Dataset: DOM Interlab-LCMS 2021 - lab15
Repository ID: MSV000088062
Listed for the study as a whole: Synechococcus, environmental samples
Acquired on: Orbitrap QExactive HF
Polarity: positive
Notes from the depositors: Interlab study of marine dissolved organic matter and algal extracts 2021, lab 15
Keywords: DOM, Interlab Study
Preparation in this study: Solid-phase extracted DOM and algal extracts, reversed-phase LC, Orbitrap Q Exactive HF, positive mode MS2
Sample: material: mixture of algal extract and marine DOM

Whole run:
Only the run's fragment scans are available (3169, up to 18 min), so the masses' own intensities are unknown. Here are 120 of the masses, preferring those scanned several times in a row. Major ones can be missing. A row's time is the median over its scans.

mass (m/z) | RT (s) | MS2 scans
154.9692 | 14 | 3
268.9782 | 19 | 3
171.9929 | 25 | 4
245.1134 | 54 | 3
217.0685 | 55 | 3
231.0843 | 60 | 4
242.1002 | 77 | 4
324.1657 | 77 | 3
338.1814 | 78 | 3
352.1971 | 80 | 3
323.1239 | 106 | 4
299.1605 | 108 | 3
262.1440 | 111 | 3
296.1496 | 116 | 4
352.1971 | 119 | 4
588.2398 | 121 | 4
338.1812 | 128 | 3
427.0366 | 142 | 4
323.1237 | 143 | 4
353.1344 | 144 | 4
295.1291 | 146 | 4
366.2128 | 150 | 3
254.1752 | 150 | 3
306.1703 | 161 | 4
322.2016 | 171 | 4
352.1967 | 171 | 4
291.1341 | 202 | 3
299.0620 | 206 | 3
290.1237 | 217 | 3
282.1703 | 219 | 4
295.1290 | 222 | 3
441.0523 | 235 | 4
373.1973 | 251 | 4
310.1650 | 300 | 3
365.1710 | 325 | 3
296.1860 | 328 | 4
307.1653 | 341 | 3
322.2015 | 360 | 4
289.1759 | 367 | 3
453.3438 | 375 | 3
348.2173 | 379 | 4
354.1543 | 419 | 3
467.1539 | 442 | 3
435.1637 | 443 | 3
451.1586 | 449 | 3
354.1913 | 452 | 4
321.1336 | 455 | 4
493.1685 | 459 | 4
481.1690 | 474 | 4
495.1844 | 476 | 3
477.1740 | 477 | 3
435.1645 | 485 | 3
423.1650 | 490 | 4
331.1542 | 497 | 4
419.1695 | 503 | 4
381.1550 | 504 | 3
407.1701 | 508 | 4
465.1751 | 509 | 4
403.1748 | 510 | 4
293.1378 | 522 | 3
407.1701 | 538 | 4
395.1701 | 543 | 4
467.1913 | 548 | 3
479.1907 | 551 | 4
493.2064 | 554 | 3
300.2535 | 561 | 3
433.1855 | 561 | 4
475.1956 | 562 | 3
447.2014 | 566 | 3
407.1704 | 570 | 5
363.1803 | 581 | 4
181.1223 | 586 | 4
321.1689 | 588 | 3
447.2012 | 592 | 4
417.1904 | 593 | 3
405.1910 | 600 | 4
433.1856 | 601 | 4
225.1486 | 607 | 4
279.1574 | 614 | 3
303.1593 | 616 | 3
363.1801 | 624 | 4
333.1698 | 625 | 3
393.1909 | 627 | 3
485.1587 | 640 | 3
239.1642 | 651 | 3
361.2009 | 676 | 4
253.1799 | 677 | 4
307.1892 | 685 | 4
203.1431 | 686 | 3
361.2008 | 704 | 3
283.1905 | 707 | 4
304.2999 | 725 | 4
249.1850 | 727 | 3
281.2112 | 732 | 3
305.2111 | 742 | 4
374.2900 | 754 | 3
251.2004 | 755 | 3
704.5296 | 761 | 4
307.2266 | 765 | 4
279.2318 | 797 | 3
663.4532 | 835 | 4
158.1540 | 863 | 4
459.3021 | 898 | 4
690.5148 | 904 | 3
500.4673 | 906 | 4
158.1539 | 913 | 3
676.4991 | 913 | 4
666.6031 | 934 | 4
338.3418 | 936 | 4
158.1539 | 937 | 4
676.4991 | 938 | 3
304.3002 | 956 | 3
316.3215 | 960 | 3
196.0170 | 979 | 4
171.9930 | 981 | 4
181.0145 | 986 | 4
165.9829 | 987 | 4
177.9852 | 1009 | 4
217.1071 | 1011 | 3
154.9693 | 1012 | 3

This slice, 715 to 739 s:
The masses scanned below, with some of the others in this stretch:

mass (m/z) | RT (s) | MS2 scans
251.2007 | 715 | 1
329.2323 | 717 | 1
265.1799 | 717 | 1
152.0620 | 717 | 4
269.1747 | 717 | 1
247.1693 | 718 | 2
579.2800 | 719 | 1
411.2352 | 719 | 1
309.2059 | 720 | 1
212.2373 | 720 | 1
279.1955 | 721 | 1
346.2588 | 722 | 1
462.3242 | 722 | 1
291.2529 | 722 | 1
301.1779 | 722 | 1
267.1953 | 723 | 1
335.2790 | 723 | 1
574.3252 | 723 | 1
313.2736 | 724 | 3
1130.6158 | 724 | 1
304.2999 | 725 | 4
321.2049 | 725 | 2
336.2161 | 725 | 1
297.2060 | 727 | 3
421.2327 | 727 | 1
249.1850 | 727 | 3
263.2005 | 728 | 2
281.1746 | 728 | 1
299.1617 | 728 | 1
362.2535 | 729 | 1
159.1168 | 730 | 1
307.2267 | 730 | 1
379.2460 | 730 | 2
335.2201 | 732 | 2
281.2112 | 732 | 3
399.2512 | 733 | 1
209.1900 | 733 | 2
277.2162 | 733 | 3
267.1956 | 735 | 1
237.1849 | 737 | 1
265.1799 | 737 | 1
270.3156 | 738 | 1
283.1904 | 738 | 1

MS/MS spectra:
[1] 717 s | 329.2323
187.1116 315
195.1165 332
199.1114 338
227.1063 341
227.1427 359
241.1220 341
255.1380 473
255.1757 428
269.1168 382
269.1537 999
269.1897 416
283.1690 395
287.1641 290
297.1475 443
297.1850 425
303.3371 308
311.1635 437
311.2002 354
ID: Best ion formula, uncertain: C18H33O5+. This spectrum alone may not be enough to confirm it.

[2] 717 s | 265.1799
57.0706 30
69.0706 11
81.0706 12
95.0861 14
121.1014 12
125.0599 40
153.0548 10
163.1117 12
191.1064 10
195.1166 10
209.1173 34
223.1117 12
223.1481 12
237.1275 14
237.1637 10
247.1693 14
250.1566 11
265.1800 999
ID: Composition C16H25O3+; not identified further. Estimated probability 0.96.
Peaks:
  265.1800: precursor
  250.1566: C15H22O3+•
  247.1693: C16H23O2+ (loss of H2O)
  209.1173: C12H17O3+ (loss of C4H8)
  195.1166: C15H15+
  191.1064: C12H15O2+ (loss of C4H10O)
  163.1117: C11H15O+ (loss of C5H10O2)
  153.0548: C8H9O3+ (loss of C8H16)
  125.0599: C7H9O2+ (loss of C9H16O)
  121.1014: C9H13+ (loss of C7H12O3)
  95.0861: C7H11+ (loss of C9H14O3)
  81.0706: C6H9+ (loss of C10H16O3)
  69.0706: C5H9+ (loss of C11H16O3)
  57.0706: C4H9+

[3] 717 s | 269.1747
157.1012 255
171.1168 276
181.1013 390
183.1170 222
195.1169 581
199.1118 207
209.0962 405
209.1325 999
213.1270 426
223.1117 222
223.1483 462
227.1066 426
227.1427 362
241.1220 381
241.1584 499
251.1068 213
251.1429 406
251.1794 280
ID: Composition C15H25O4+; not identified further. This ion alone may not settle the call.

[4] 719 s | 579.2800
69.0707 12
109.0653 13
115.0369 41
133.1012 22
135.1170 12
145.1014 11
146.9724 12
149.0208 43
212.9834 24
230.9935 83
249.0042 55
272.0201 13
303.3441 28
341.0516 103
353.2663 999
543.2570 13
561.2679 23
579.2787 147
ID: Likely the lipid SQMG 16:0 (C25H48O11S, [M+Na]+). Estimated probability 0.87.
Peaks:
  579.2787: precursor
  353.2663: C19H38NaO4+
  341.0516: C9H18NaO10S+
  115.0369: C3H8NaO3+

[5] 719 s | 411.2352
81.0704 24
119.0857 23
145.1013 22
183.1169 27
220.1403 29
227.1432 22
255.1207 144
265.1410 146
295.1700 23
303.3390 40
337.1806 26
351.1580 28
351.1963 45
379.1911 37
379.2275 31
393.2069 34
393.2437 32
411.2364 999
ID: Low-mass fragments fit 145.1013 C11H13+, 119.0857 C9H11+, 81.0704 C6H9+.

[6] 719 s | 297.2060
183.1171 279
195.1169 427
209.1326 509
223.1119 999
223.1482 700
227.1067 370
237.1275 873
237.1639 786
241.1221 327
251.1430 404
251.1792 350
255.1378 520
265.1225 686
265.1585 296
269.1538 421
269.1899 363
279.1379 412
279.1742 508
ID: Best ion formula, uncertain: C17H29O4+. This ion alone may not settle the call.

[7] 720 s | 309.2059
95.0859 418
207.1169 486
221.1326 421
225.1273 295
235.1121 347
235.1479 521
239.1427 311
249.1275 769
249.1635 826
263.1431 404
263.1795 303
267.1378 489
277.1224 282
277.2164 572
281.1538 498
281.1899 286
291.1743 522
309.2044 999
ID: Best ion formula, uncertain: C18H29O4+. This ion alone may not settle the call.

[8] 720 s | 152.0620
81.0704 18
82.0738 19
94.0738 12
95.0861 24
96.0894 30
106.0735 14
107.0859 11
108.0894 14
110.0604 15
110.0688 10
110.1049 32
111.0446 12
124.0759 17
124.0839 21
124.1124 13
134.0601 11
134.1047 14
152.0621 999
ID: No confident match or formula.

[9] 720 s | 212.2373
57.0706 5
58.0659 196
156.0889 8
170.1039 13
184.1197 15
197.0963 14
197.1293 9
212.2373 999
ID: Composition C14H30N+; not identified further. Estimated probability 0.98.
Peaks:
  212.2373: precursor
  58.0659: C3H8N+ (loss of C11H22)

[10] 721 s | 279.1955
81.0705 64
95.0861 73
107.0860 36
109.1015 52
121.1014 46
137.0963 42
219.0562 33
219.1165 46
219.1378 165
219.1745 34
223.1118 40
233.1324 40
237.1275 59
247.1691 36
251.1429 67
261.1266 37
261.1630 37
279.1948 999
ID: Best ion formula, uncertain: C17H27O3+. Estimated probability 0.88.
Peaks:
  279.1948: precursor
  247.1691: C16H23O2+ (loss of CH4O)
  219.1745: C15H23O+ (loss of C2H4O2)
  219.1378: C14H19O2+ (loss of C3H8O)
  137.0963: C9H13O+ (loss of C8H14O2)
  121.1014: C9H13+ (loss of C8H14O3)
  109.1015: C8H13+ (loss of C9H14O3)
  107.0860: C8H11+ (loss of C9H16O3)
  95.0861: C7H11+ (loss of C10H16O3)
  81.0705: C6H9+ (loss of C11H18O3)

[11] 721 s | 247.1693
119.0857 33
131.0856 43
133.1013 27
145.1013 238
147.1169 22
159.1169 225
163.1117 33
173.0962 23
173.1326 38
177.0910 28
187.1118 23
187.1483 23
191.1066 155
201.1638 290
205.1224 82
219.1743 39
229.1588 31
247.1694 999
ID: Composition C16H23O2+; not identified further. Estimated probability 1.00.
Peaks:
  247.1694: precursor
  229.1588: C16H21O+ (loss of H2O)
  219.1743: C15H23O+ (loss of CO)
  205.1224: C13H17O2+ (loss of C3H6)
  201.1638: C15H21+ (loss of CH2O2)
  191.1066: C12H15O2+ (loss of C4H8)
  187.1483: C14H19+ (loss of C2H4O2)
  187.1118: C13H15O+ (loss of C3H8O)
  177.0910: C11H13O2+ (loss of C5H10)
  173.1326: C13H17+ (loss of C3H6O2)
  173.0962: C12H13O+ (loss of C4H10O)
  163.1117: C11H15O+ (loss of C5H8O)
  159.1169: C12H15+ (loss of C4H8O2)
  147.1169: C11H15+ (loss of C5H8O2)
  145.1013: C11H13+ (loss of C5H10O2)
  133.1013: C10H13+ (loss of C6H10O2)
  131.0856: C10H11+ (loss of C6H12O2)
  119.0857: C9H11+ (loss of C7H12O2)

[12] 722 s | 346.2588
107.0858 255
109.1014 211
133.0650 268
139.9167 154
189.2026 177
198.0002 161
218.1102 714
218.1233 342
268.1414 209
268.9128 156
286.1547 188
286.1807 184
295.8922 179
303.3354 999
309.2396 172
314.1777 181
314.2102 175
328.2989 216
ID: Low-mass fragments fit 109.1014 C8H13+, 107.0858 C8H11+.

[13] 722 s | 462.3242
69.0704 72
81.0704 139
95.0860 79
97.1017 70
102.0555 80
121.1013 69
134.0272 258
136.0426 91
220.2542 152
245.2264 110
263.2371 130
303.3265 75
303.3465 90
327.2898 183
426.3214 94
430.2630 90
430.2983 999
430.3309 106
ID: Ion C24H48NO5S+, likely [M+H]+ of C24H47NO5S; structure open.

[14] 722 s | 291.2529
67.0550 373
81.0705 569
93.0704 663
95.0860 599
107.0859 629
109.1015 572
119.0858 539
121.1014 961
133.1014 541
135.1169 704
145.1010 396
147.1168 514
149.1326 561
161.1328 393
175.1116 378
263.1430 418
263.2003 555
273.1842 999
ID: Best ion formula, uncertain: C16H35O4+. This spectrum alone may not be enough to confirm it.

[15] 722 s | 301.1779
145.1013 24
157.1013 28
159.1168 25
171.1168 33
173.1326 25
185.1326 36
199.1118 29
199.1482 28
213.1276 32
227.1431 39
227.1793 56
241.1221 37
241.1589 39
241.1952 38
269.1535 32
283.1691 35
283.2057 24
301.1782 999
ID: Best ion formula, uncertain: C17H26NaO3+. This ion alone may not settle the call. Estimated probability 0.78.
Peaks:
  301.1782: precursor
  241.1589: C17H21O+
  227.1793: C17H23+
  227.1431: C16H19O+
  213.1276: C15H17O+
  199.1482: C15H19+
  199.1118: C14H15O+
  185.1326: C14H17+
  173.1326: C13H17+ (loss of C4H9NaO3)
  171.1168: C13H15+
  159.1168: C12H15+ (loss of C5H11NaO3)
  157.1013: C12H13+
  145.1013: C11H13+ (loss of C6H13NaO3)

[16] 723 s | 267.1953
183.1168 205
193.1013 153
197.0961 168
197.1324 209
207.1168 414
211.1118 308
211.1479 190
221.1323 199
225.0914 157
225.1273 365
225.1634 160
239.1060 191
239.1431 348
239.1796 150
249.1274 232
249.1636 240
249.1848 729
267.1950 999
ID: Ion C16H27O3+, likely [M+H]+ of C16H26O3; structure open.

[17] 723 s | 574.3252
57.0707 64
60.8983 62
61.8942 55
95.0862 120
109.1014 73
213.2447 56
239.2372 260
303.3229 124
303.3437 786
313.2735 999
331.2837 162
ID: Appears at about the same time as scan 4, and the two masses fit one molecule, C25H48O11S, as [M+Na]+ there and [M+NH4]+ here. The ion is then C25H52NO11S+.

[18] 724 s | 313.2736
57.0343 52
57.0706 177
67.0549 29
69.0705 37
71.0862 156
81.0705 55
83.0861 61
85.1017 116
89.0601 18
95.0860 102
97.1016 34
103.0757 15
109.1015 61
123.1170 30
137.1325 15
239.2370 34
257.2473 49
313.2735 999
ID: Likely the lipid MG 16:0 (C19H38O4, [M+H-H2O]+). Estimated probability 0.84.
Peaks:
  313.2735: precursor
  257.2473: C16H33O2+ (loss of C3H4O)
  239.2370: C16H31O+ (loss of C3H6O2)
  137.1325: C10H17+ (loss of C9H20O3)
  123.1170: C9H15+ (loss of C10H22O3)
  109.1015: C8H13+
  103.0757: C5H11O2+
  97.1016: C7H13+
  95.0860: C7H11+
  85.1017: C6H13+
  83.0861: C6H11+
  81.0705: C6H9+
  71.0862: C5H11+
  69.0705: C5H9+
  67.0549: C5H7+
  57.0706: C4H9+
  57.0343: C3H5O+

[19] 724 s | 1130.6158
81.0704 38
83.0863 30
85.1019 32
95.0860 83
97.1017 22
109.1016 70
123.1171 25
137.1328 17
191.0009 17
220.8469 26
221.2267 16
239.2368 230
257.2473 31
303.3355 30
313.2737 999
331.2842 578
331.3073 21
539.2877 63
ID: Tentatively the lipid SQMG 16:0 (C25H48O11S, [2M+NH4]+). This ion alone may not settle the call. Estimated probability 0.52.
Peaks:
  331.2842: C19H39O4+
  313.2737: C19H37O3+
  239.2368: C16H31O+
  109.1016: C8H13+
  95.0860: C7H11+

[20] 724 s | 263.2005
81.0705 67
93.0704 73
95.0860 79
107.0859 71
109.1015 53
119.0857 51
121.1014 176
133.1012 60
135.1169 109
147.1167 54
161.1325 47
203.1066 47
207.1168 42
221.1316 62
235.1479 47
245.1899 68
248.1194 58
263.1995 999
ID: Ranked ion formulas (unconfirmed): C17H27O2+ 0.91. Under C17H27O2+: assigned product ions: 245.1899 C17H25O+, 161.1325 C12H17+, 147.1167 C11H15+, 135.1169 C10H15+, 133.1012 C10H13+, 121.1014 C9H13+, 119.0857 C9H11+, 109.1015 C8H13+, 107.0859 C8H11+, 95.0860 C7H11+, 93.0704 C7H9+, 81.0705 C6H9+. Precursor loses H2O to 245.1899.

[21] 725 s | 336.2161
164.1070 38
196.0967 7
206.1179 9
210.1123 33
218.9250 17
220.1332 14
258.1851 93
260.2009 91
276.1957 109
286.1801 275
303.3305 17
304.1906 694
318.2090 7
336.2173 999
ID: Composition C19H30NO4+; not identified further. Estimated probability 1.00.
Peaks:
  336.2173: precursor
  304.1906: C18H26NO3+ (loss of CH4O)
  286.1801: C18H24NO2+
  276.1957: C17H26NO2+ (loss of C2H4O2)
  260.2009: C17H26NO+ (loss of C2H4O3)
  258.1851: C17H24NO+ (loss of C2H6O3)
  210.1123: C11H16NO3+ (loss of C8H14O)
  164.1070: C10H14NO+ (loss of C9H16O3)

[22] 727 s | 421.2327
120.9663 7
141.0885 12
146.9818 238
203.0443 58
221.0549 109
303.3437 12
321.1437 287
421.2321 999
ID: Ion C18H39NaO7P+, likely [M+Na]+ of C18H39O7P; structure open. Estimated probability 1.00.
Candidates for C18H39O7P [M+Na]+, with the chance of each:
  Tri(butoxyethyl)phosphate, CCCCOCCOP(=O)(OCCOCCCC)OCCOCCCC 0.17
  something else 0.83
Peaks:
  421.2321: precursor
  321.1437: C12H27NaO6P+ (loss of C6H12O)
  221.0549: C6H15NaO5P+
  203.0443: C6H13NaO4P+
  146.9818: C2H5NaO4P+
  141.0885: C6H14NaO2+

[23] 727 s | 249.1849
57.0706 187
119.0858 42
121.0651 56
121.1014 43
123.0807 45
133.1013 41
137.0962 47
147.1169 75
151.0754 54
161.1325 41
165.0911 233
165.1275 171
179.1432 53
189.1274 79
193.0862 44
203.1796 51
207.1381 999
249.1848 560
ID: Composition C16H25O2+; not identified further. Estimated probability 1.00.
Peaks:
  249.1848: precursor
  207.1381: C13H19O2+ (loss of C3H6)
  203.1796: C15H23+ (loss of CH2O2)
  189.1274: C13H17O+ (loss of C3H8O)
  179.1432: C12H19O+ (loss of C4H6O)
  165.1275: C11H17O+ (loss of C5H8O)
  165.0911: C10H13O2+ (loss of C6H12)
  161.1325: C12H17+ (loss of C4H8O2)
  151.0754: C9H11O2+ (loss of C7H14)
  147.1169: C11H15+ (loss of C5H10O2)
  137.0962: C9H13O+ (loss of C7H12O)
  133.1013: C10H13+ (loss of C6H12O2)
  123.0807: C8H11O+ (loss of C8H14O)
  121.1014: C9H13+ (loss of C7H12O2)
  121.0651: C8H9O+ (loss of C8H16O)
  119.0858: C9H11+ (loss of C7H14O2)
  57.0706: C4H9+ (loss of C12H16O2)

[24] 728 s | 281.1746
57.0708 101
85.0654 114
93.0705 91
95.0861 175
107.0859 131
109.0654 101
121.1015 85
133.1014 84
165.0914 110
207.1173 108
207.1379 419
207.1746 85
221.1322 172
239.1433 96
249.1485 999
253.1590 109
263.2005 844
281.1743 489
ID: Composition C16H25O4+; not identified further. Estimated probability 1.00.
Peaks:
  281.1743: precursor
  249.1485: C15H21O3+ (loss of CH4O)
  207.1746: C14H23O+ (loss of C2H2O3)
  207.1379: C13H19O2+ (loss of C3H6O2)
  165.0914: C10H13O2+ (loss of C6H12O2)
  133.1014: C10H13+ (loss of C6H12O4)
  121.1015: C9H13+ (loss of C7H12O4)
  109.0654: C7H9O+ (loss of C9H16O3)
  107.0859: C8H11+ (loss of C8H14O4)
  95.0861: C7H11+ (loss of C9H14O4)
  93.0705: C7H9+ (loss of C9H16O4)
  85.0654: C5H9O+ (loss of C11H16O3)
  57.0708: C4H9+

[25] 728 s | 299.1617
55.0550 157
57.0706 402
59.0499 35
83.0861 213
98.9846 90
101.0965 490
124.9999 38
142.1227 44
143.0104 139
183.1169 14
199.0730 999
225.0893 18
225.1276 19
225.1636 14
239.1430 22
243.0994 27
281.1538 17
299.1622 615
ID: Level 2: Bis(2-butoxyethyl) hydrogen phosphate | C12H27O6P | [M+H]+ | CCCCOCCOP(=O)(O)OCCOCCCC.
Peaks:
  299.1622: precursor
  243.0994: C8H20O6P+ from *OCCOP(=O)(O)OCCOCCCC
  199.0730: C6H16O5P+ from *OP(=O)(O)OCCOCCCC
  143.0104: C2H8O5P+ (loss of C10H20O)
  101.0965: C6H13O+ from *CCOCCCC
  98.9846: H4O4P+
  83.0861: C6H11+
  59.0499: C3H7O+
  57.0706: C4H9+ from *CCCC
  55.0550: C4H7+

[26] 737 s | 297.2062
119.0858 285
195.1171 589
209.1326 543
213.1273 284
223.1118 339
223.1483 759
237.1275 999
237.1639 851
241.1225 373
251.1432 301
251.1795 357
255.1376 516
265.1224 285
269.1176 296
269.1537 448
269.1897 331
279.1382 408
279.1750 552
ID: Composition C17H29O4+; not identified further. This ion alone may not settle the call.

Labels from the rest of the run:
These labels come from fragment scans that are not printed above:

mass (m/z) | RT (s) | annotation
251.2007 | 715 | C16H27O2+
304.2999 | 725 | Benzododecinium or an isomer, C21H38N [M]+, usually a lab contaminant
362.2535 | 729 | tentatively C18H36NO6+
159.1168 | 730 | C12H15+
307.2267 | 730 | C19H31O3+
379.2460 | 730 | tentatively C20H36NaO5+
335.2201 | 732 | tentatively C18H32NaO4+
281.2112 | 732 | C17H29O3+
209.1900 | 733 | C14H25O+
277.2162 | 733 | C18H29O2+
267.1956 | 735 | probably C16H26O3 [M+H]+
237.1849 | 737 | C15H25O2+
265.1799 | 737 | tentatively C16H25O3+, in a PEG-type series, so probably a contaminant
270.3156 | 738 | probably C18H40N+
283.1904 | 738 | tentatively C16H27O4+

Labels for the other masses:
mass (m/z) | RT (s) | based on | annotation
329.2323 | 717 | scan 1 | tentatively C18H33O5+
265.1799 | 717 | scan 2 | C16H25O3+, in a PEG-type series, so probably a contaminant
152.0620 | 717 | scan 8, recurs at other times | unknown (perhaps background, or a peak's tail)
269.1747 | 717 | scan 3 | probably C15H25O4+
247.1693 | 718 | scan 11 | C16H23O2+
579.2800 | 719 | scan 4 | likely SQMG 16:0, C25H48O11S [M+Na]+
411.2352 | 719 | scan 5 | unknown
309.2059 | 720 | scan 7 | tentatively C18H29O4+, in a PEG-type series, so probably a contaminant
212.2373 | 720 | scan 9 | C14H30N+
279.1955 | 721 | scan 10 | tentatively C17H27O3+
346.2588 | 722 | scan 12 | unknown
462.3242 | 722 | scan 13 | probably C24H47NO5S [M+H]+
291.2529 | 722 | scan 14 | tentatively C16H35O4+
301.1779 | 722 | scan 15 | tentatively C17H26NaO3+
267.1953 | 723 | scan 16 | probably C16H26O3 [M+H]+
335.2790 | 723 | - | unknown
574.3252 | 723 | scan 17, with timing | probably [M+NH4]+ of the molecule that gives 579.2800 (likely SQMG 16:0)
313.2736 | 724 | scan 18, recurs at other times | likely MG 16:0, C19H38O4 [M+H-H2O]+ (perhaps background, or a peak's tail)
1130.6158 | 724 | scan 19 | tentatively SQMG 16:0, C25H48O11S [2M+NH4]+
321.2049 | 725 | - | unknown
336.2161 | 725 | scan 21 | C19H30NO4+
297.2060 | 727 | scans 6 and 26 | tentatively C17H29O4+
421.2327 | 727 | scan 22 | probably C18H39O7P [M+Na]+
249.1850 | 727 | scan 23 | C16H25O2+, in a PEG-type series, so probably a contaminant
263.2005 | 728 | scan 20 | unknown
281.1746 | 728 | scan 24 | C16H25O4+
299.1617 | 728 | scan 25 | putatively Bis(2-butoxyethyl) hydrogen phosphate, C12H27O6P [M+H]+, usually a lab contaminant
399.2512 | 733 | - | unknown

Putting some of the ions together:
- At 719 s, 2 masses probably come from one molecule, likely SQMG 16:0 (C25H48O11S): 579.2800 [M+Na]+ and 574.3252 [M+NH4]+.